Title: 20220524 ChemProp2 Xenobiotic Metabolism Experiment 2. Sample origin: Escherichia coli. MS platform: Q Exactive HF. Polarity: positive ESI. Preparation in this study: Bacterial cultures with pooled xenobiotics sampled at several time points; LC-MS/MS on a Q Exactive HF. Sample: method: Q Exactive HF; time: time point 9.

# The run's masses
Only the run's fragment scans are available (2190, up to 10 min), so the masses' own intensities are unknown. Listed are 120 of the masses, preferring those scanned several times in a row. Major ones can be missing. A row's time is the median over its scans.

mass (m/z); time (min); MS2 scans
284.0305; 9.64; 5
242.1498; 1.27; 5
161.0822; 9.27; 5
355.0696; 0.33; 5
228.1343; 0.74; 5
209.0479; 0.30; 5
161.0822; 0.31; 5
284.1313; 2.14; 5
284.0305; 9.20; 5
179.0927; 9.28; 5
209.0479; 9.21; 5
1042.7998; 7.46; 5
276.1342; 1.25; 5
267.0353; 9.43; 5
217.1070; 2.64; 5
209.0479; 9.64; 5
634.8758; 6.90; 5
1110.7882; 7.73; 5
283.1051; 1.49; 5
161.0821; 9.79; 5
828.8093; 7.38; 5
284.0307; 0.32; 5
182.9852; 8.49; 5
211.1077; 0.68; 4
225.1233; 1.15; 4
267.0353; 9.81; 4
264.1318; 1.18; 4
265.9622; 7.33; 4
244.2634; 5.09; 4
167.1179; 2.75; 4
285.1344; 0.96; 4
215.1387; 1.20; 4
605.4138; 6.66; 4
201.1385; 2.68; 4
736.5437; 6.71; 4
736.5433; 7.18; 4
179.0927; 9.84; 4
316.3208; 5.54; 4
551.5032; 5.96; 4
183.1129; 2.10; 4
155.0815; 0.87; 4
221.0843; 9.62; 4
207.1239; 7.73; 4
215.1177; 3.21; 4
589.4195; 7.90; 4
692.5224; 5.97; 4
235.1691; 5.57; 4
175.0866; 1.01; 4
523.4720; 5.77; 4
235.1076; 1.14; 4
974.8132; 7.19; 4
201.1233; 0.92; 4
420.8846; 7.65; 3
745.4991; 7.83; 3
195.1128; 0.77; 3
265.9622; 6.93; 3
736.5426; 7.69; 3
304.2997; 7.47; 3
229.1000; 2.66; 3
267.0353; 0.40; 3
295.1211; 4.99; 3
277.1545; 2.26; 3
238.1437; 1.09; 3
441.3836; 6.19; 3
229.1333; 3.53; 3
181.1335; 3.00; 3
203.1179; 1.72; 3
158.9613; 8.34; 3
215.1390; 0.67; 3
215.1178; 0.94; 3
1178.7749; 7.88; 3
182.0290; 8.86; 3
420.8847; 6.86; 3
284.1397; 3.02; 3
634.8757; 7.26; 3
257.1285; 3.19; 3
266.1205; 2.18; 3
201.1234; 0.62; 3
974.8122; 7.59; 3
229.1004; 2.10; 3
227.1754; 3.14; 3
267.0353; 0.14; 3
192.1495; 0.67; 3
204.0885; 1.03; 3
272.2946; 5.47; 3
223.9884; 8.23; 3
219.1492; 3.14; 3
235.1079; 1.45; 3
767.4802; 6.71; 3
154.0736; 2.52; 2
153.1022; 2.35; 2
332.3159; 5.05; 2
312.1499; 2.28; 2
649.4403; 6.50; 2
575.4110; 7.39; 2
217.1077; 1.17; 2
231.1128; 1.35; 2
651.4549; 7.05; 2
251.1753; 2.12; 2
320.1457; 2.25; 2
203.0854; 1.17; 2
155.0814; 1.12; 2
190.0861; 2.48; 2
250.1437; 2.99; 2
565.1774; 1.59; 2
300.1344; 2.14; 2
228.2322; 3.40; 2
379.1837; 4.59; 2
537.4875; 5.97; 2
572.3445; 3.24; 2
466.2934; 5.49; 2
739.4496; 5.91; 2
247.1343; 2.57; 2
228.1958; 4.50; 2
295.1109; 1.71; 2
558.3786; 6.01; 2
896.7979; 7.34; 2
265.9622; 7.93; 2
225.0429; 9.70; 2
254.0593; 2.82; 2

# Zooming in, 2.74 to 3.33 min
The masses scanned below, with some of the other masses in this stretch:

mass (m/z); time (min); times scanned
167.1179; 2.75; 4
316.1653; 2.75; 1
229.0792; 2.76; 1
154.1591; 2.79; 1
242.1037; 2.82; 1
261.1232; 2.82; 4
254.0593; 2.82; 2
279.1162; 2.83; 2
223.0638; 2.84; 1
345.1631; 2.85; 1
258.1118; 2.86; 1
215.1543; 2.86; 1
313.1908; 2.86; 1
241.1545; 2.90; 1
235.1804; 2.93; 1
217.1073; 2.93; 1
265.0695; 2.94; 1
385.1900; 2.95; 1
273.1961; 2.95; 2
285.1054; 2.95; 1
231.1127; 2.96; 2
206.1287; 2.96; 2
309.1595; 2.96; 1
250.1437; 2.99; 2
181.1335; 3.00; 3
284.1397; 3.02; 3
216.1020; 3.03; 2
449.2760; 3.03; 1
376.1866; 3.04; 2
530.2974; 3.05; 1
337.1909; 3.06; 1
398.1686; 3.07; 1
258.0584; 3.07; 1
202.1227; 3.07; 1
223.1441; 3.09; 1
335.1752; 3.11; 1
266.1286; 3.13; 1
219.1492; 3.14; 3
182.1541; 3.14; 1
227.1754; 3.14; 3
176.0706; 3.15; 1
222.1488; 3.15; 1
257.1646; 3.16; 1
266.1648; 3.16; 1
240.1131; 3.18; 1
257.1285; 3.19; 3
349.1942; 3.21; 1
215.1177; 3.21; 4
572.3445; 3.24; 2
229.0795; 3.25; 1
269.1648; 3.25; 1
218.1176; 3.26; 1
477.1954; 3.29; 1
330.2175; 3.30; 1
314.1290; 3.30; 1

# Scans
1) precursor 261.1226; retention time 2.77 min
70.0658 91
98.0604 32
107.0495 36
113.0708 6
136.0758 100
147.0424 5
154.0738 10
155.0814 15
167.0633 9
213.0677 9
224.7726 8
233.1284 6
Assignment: Putatively cyclo(tyrosyl-prolyl) (C14H16N2O3, [M+H]+): C1CCN2C(=O)C(Cc3ccc(O)cc3)N=C(O)C12. Belongs to Organic acids and derivatives / Carboxylic acids and derivatives.
Fragment ions: m/z 70.0658 C4H8N+ pyrrolinium (proline/pyrrolidine immonium); m/z 98.0604 C5H8NO+ (C9H9NO2 lost); m/z 107.0495 C7H7O+ hydroxybenzyl; m/z 113.0708 C5H9N2O+ (C9H8O2 lost); m/z 136.0758 C8H10NO+ tyrosine immonium; m/z 154.0738 C7H10N2O2+•; m/z 155.0814 C7H11N2O2+ (piece *C1N=C(O)C2CCCN2C1=O); m/z 233.1284 C13H17N2O2+ (CO lost)

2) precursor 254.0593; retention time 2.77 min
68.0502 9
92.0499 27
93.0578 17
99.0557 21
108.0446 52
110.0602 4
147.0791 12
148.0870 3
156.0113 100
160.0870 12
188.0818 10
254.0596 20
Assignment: C10H12N3O3S+; most likely C10H11N3O3S as [M+H]+. No structure assigned.
Fragment ions: m/z 68.0502 C4H6N+ (C6H6N2O3S lost); m/z 92.0499 C6H6N+ (C4H6N2O3S lost); m/z 93.0578 C6H7N+•; m/z 99.0557 C4H7N2O+ (C6H5NO2S lost); m/z 108.0446 C6H6NO+ (C4H6N2O2S lost); m/z 110.0602 C6H8NO+ (C4H4N2O2S lost); m/z 147.0791 C8H9N3+•; m/z 156.0113 C6H6NO2S+ (C4H6N2O lost); m/z 160.0870 C9H10N3+ (CH2O3S lost); m/z 188.0818 C10H10N3O+ (H2O2S lost); m/z 254.0596 C10H12N3O3S+ precursor

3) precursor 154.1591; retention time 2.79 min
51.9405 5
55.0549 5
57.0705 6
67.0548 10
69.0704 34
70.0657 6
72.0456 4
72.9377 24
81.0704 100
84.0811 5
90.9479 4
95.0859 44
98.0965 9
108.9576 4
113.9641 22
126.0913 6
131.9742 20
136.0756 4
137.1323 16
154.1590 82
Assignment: Ion formula C10H20N+; adduct and structure open. May be an in-source fragment.
Fragment ions: m/z 55.0549 C4H7+ (C6H13N lost); m/z 57.0705 C4H9+ (C6H11N lost); m/z 67.0548 C5H7+ (C5H13N lost); m/z 69.0704 C5H9+ (C5H11N lost); m/z 70.0657 C4H8N+ (C6H12 lost); m/z 81.0704 C6H9+ (C4H11N lost); m/z 84.0811 C5H10N+ (C5H10 lost); m/z 95.0859 C7H11+ (C3H9N lost); m/z 98.0965 C6H12N+ (C4H8 lost); m/z 137.1323 C10H17+ (NH3 lost); m/z 154.1590 C10H20N+ precursor

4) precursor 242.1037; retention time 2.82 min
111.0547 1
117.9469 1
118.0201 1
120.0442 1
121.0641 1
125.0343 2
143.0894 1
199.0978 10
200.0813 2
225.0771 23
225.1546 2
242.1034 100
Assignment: C12H12N5O+; most likely C12H11N5O as [M+H]+. No structure assigned.
Chance of each structure for C12H11N5O [M+H]+: 0.22 Peldesine, Nc1nc(=O)c2[nH]cc(Cc3cccnc3)c2[nH]1; 0.78 something else
Fragment ions: m/z 111.0547 C5H7N2O+ (C7H5N3 lost); m/z 121.0641 C8H9O+ (C4H3N5 lost); m/z 199.0978 C11H11N4+ (HNCO lost); m/z 200.0813 C11H10N3O+ (CH2N2 lost); m/z 225.0771 C12H9N4O+ (NH3 lost); m/z 242.1034 C12H12N5O+ precursor

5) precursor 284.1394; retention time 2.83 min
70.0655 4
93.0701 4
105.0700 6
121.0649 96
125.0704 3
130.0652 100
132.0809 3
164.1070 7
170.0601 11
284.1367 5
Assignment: C16H18N3O2+; most likely C16H17N3O2 as [M+H]+. No structure assigned.
Chance of each structure for C16H17N3O2 [M+H]+: 0.33 cyclo(L-Trp-L-Pro), O=C1NC(Cc2c[nH]c3ccccc23)C(=O)N2CCCC12; 0.67 something else
Fragment ions: m/z 93.0701 C7H9+ (C9H9N3O2 lost); m/z 105.0700 C8H9+ (C8H9N3O2 lost); m/z 121.0649 C8H9O+ (C8H9N3O lost); m/z 130.0652 C9H8N+ (C7H10N2O2 lost); m/z 164.1070 C10H14NO+ (C6H4N2O lost); m/z 170.0601 C11H8NO+ (C5H10N2O lost); m/z 284.1367 C16H18N3O2+ precursor

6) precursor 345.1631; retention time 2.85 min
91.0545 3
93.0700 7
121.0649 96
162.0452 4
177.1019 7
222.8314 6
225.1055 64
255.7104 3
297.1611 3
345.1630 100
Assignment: Ion formula C19H25N2O2S+; adduct and structure open.
Fragment ions: m/z 93.0700 C7H9+; m/z 121.0649 C8H9O+; m/z 177.1019 C10H13N2O+ (C9H12OS lost); m/z 225.1055 C11H17N2OS+ (C8H8O lost); m/z 345.1630 C19H25N2O2S+ precursor

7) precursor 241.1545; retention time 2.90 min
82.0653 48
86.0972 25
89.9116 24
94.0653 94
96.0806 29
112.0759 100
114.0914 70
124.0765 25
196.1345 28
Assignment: Ion formula C12H21N2O3+; adduct and structure open.
Fragment ions: m/z 82.0653 C5H8N+ (C7H13NO3 lost); m/z 86.0972 C5H12N+ (C7H9NO3 lost); m/z 94.0653 C6H8N+ (C6H13NO3 lost); m/z 96.0806 C6H10N+ (C6H11NO3 lost); m/z 112.0759 C6H10NO+ (C6H11NO2 lost); m/z 114.0914 C6H12NO+ (C6H9NO2 lost); m/z 124.0765 C7H10NO+ (C5H11NO2 lost)

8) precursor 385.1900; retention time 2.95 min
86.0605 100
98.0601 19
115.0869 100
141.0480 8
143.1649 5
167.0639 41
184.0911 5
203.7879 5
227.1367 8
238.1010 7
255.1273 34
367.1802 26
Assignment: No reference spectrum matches. Tentative formulas, best first: C17H29N4O4S+ 0.83. Top candidate: [M+H]+ of C17H28N4O4S. If C17H29N4O4S+: assigned ions: 367.1802 C17H27N4O3S+, 255.1273 C11H19N4OS+, 238.1010 C11H16N3OS+, 184.0911 C8H14N3S+, 167.0639 C8H11N2S+, 141.0480 C6H9N2S+, 115.0869 C5H11N2O+, 98.0601 C5H8NO+, 86.0605 C4H8NO+. Losses from the precursor: H2O to 367.1802.

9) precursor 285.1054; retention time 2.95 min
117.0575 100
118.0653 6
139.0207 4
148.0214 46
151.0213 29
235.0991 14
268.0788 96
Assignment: C16H17N2OS+; most likely C16H16N2OS as [M+H]+. No structure assigned.
Fragment ions: m/z 117.0575 C8H7N+•; m/z 118.0653 C8H8N+ (C8H9NOS lost); m/z 139.0207 C7H7OS+ (C9H10N2 lost); m/z 148.0214 C8H6NS+ (C8H11NO lost); m/z 151.0213 C8H7OS+ (C8H10N2 lost); m/z 235.0991 C16H13NO+•; m/z 268.0788 C16H14NOS+ (NH3 lost)

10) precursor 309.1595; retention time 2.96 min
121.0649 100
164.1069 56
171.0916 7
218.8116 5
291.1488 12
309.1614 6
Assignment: C19H21N2O2+; most likely C19H20N2O2 as [M+H]+. No structure assigned.
Fragment ions: m/z 121.0649 C8H9O+ (C11H12N2O lost); m/z 164.1069 C10H14NO+ (C9H7NO lost); m/z 171.0916 C11H11N2+ (C8H10O2 lost); m/z 291.1488 C19H19N2O+ (H2O lost); m/z 309.1614 C19H21N2O2+ precursor

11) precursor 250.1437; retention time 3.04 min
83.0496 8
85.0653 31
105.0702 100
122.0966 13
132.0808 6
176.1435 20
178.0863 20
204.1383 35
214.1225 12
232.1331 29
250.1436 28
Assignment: Ion formula C14H20NO3+; adduct and structure open.
Fragment ions: m/z 83.0496 C5H7O+ (C9H13NO2 lost); m/z 85.0653 C5H9O+ (C9H11NO2 lost); m/z 105.0702 C8H9+ (C6H11NO3 lost); m/z 122.0966 C8H12N+ (C6H8O3 lost); m/z 132.0808 C9H10N+ (C5H10O3 lost); m/z 176.1435 C12H18N+ (C2H2O3 lost); m/z 178.0863 C10H12NO2+ (C4H8O lost); m/z 204.1383 C13H18NO+ (CH2O2 lost); m/z 214.1225 C14H16NO+ (2 H2O lost); m/z 232.1331 C14H18NO2+ (H2O lost); m/z 250.1436 C14H20NO3+ precursor

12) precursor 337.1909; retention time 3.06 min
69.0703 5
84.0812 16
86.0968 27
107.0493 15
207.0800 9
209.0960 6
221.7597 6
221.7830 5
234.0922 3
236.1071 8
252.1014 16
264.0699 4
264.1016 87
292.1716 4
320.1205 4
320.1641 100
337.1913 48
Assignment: Ion formula C21H25N2O2+; adduct and structure open.
Fragment ions: m/z 69.0703 C5H9+; m/z 84.0812 C5H10N+; m/z 86.0968 C5H12N+; m/z 107.0493 C7H7O+; m/z 207.0800 C15H11O+ (C6H14N2O lost); m/z 209.0960 C15H13O+ (C6H12N2O lost); m/z 236.1071 C16H14NO+ (C5H11NO lost); m/z 252.1014 C16H14NO2+ (C5H11N lost); m/z 264.1016 C17H14NO2+ (C4H11N lost); m/z 320.1641 C21H22NO2+ (NH3 lost); m/z 337.1913 C21H25N2O2+ precursor

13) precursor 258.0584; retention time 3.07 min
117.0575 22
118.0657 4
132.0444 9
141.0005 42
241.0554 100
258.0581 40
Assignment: C14H12NO2S+; most likely C14H11NO2S as [M+H]+. No structure assigned. Likely class: Indoles and derivatives.
Chance of each structure for C14H11NO2S [M+H]+: 0.21 O=S(c1ccc(O)cc1)c1c[nH]c2ccccc12 (in silico); 0.79 something else
Fragment ions: m/z 117.0575 C8H7N+•; m/z 118.0657 C8H8N+ (C6H4O2S lost); m/z 132.0444 C8H6NO+ (C6H6OS lost); m/z 141.0005 C6H5O2S+ (C8H7N lost); m/z 241.0554 C14H11NOS+•; m/z 258.0581 C14H12NO2S+ precursor

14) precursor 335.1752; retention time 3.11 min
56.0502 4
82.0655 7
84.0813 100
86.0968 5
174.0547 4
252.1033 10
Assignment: C21H23N2O2+; most likely C21H22N2O2 as [M+H]+. No structure assigned.
Fragment ions: m/z 82.0655 C5H8N+; m/z 84.0813 C5H10N+; m/z 86.0968 C5H12N+

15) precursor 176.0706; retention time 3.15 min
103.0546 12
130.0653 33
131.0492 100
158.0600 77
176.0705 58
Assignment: C10H10NO2+; most likely C10H9NO2 as [M+H]+. No structure assigned.
Fragment ions: m/z 103.0546 C8H7+ (C2H3NO2 lost); m/z 130.0653 C9H8N+ (CH2O2 lost); m/z 131.0492 C9H7O+ (CH3NO lost); m/z 158.0600 C10H8NO+ (H2O lost); m/z 176.0705 C10H10NO2+ precursor

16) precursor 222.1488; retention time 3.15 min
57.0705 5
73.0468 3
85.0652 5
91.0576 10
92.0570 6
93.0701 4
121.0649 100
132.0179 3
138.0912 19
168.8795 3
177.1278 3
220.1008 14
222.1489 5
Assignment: [M+H]+ of C5:0 Tyramine (C13H19NO2); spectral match. CCCCC(=O)NCCc1ccc(O)cc1.
Fragment ions: m/z 57.0705 C4H9+ (piece *CCCC); m/z 85.0652 C5H9O+ (piece *C(=O)CCCC); m/z 93.0701 C7H9+ (C6H11NO2 lost); m/z 121.0649 C8H9O+ (piece *CCc1ccc(O)cc1); m/z 138.0912 C8H12NO+ (piece *NCCc1ccc(O)cc1); m/z 222.1489 C13H20NO2+ precursor

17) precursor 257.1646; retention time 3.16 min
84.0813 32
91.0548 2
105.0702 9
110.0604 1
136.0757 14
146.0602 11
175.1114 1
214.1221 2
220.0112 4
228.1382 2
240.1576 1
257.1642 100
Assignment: C16H21N2O+; most likely C16H20N2O as [M+H]+. No structure assigned.
Fragment ions: m/z 84.0813 C5H10N+ (C11H11NO lost); m/z 91.0548 C7H7+ (C9H14N2O lost); m/z 105.0702 C8H9+ (C8H12N2O lost); m/z 110.0604 C6H8NO+ (C10H13N lost); m/z 136.0757 C8H10NO+ (C8H11N lost); m/z 146.0602 C9H8NO+ (C7H13N lost); m/z 214.1221 C14H16NO+ (C2H5N lost); m/z 228.1382 C15H18NO+ (CH3N lost); m/z 257.1642 C16H21N2O+ precursor

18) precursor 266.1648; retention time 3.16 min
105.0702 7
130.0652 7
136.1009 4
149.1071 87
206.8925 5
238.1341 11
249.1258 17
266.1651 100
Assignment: Ion formula C17H20N3+; adduct and structure open.
Fragment ions: m/z 105.0702 C8H9+ (C9H11N3 lost); m/z 130.0652 C9H8N+ (C8H12N2 lost); m/z 149.1071 C9H13N2+ (C8H7N lost); m/z 238.1341 C15H16N3+ (C2H4 lost); m/z 266.1651 C17H20N3+ precursor

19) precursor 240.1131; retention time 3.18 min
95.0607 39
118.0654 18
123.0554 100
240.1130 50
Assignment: C14H14N3O+; most likely C14H13N3O as [M+H]+. No structure assigned. Likely class: Indoles and derivatives.
Fragment ions: m/z 95.0607 C5H7N2+ (C9H7NO lost); m/z 118.0654 C8H8N+ (C6H6N2O lost); m/z 123.0554 C6H7N2O+ (C8H7N lost); m/z 240.1130 C14H14N3O+ precursor

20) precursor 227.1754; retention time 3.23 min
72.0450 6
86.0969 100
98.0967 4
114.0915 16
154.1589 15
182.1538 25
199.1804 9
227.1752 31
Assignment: Ion formula C12H23N2O2+; adduct and structure open. Likely class: Carboxylic acids and derivatives.
Fragment ions: m/z 72.0450 C3H6NO+ (C9H17NO lost); m/z 86.0969 C5H12N+ (C7H11NO2 lost); m/z 114.0915 C6H12NO+ (C6H11NO lost); m/z 154.1589 C10H20N+ (C2H3NO2 lost); m/z 182.1538 C11H20NO+ (CH3NO lost); m/z 199.1804 C11H23N2O+ (CO lost); m/z 227.1752 C12H23N2O2+ precursor

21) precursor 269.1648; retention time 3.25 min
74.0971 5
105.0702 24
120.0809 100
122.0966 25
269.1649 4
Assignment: C17H21N2O+; most likely C17H20N2O as [M+H]+. No structure assigned.
Chance of each structure for C17H20N2O [M+H]+: 0.14 2-amino-3-phenyl-N-(2-phenylethyl)propanamide, NC(Cc1ccccc1)C(=O)NCCc1ccccc1 (in silico); 0.86 something else
Fragment ions: m/z 74.0971 C4H12N+ (C13H9NO lost); m/z 105.0702 C8H9+ (C9H12N2O lost); m/z 120.0809 C8H10N+ (C9H11NO lost); m/z 122.0966 C8H12N+ (C9H9NO lost); m/z 269.1649 C17H21N2O+ precursor

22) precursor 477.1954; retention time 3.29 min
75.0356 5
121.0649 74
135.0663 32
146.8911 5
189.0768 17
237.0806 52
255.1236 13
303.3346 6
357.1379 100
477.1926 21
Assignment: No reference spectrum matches. Tentative formulas, best first: C26H29N4O3S+ 0.19. Low-mass fragments fit 135.0663 C6H7N4+, 121.0649 C8H9O+.

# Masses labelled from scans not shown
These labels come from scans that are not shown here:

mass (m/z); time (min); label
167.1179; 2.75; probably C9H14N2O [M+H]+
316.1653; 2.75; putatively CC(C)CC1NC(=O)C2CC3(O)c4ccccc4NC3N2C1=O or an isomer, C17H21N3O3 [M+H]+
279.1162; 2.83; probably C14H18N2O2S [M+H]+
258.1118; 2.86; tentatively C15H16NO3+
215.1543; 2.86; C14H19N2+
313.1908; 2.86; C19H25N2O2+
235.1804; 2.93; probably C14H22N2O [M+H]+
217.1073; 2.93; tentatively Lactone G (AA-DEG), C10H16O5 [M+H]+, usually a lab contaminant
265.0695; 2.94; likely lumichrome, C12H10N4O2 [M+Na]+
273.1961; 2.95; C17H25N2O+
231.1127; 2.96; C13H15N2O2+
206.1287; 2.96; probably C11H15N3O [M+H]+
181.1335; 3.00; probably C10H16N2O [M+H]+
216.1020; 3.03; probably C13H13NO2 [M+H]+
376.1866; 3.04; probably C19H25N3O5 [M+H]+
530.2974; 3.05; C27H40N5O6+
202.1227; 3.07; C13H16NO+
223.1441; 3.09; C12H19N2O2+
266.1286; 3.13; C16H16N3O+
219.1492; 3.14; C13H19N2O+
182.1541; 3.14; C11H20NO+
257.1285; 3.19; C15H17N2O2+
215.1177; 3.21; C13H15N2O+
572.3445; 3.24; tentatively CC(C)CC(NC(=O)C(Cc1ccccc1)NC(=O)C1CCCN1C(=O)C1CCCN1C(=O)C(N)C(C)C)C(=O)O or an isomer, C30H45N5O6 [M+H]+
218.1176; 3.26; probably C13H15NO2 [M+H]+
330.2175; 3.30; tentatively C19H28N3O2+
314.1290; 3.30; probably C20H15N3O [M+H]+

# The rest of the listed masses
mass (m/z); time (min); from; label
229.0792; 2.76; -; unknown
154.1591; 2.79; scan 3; C10H20N+
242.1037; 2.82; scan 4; probably C12H11N5O [M+H]+
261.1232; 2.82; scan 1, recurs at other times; putatively cyclo(tyrosyl-prolyl), C14H16N2O3 [M+H]+ (perhaps background, or a peak's tail)
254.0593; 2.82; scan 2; probably C10H11N3O3S [M+H]+
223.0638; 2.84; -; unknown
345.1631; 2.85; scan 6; C19H25N2O2S+
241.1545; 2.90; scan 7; C12H21N2O3+
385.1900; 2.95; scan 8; unknown
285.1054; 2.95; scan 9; probably C16H16N2OS [M+H]+
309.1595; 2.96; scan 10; probably C19H20N2O2 [M+H]+
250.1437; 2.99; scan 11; C14H20NO3+
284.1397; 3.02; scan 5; probably C16H17N3O2 [M+H]+
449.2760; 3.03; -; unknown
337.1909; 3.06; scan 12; C21H25N2O2+
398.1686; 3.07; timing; probably [M+Na]+ of the molecule that gives 376.1866 (C19H25N3O5)
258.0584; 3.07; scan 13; probably C14H11NO2S [M+H]+
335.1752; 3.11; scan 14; probably C21H22N2O2 [M+H]+
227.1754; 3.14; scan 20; C12H23N2O2+
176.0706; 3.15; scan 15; probably C10H9NO2 [M+H]+
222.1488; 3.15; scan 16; putatively C5:0 Tyramine, C13H19NO2 [M+H]+
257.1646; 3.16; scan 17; probably C16H20N2O [M+H]+
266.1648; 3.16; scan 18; C17H20N3+
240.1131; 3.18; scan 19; probably C14H13N3O [M+H]+
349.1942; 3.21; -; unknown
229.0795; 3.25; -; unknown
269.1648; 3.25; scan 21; probably C17H20N2O [M+H]+
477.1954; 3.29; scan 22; unknown

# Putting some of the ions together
- At 3.04 min, 2 masses probably come from one molecule, C19H25N3O5: 376.1866 [M+H]+ and 398.1686 [M+Na]+.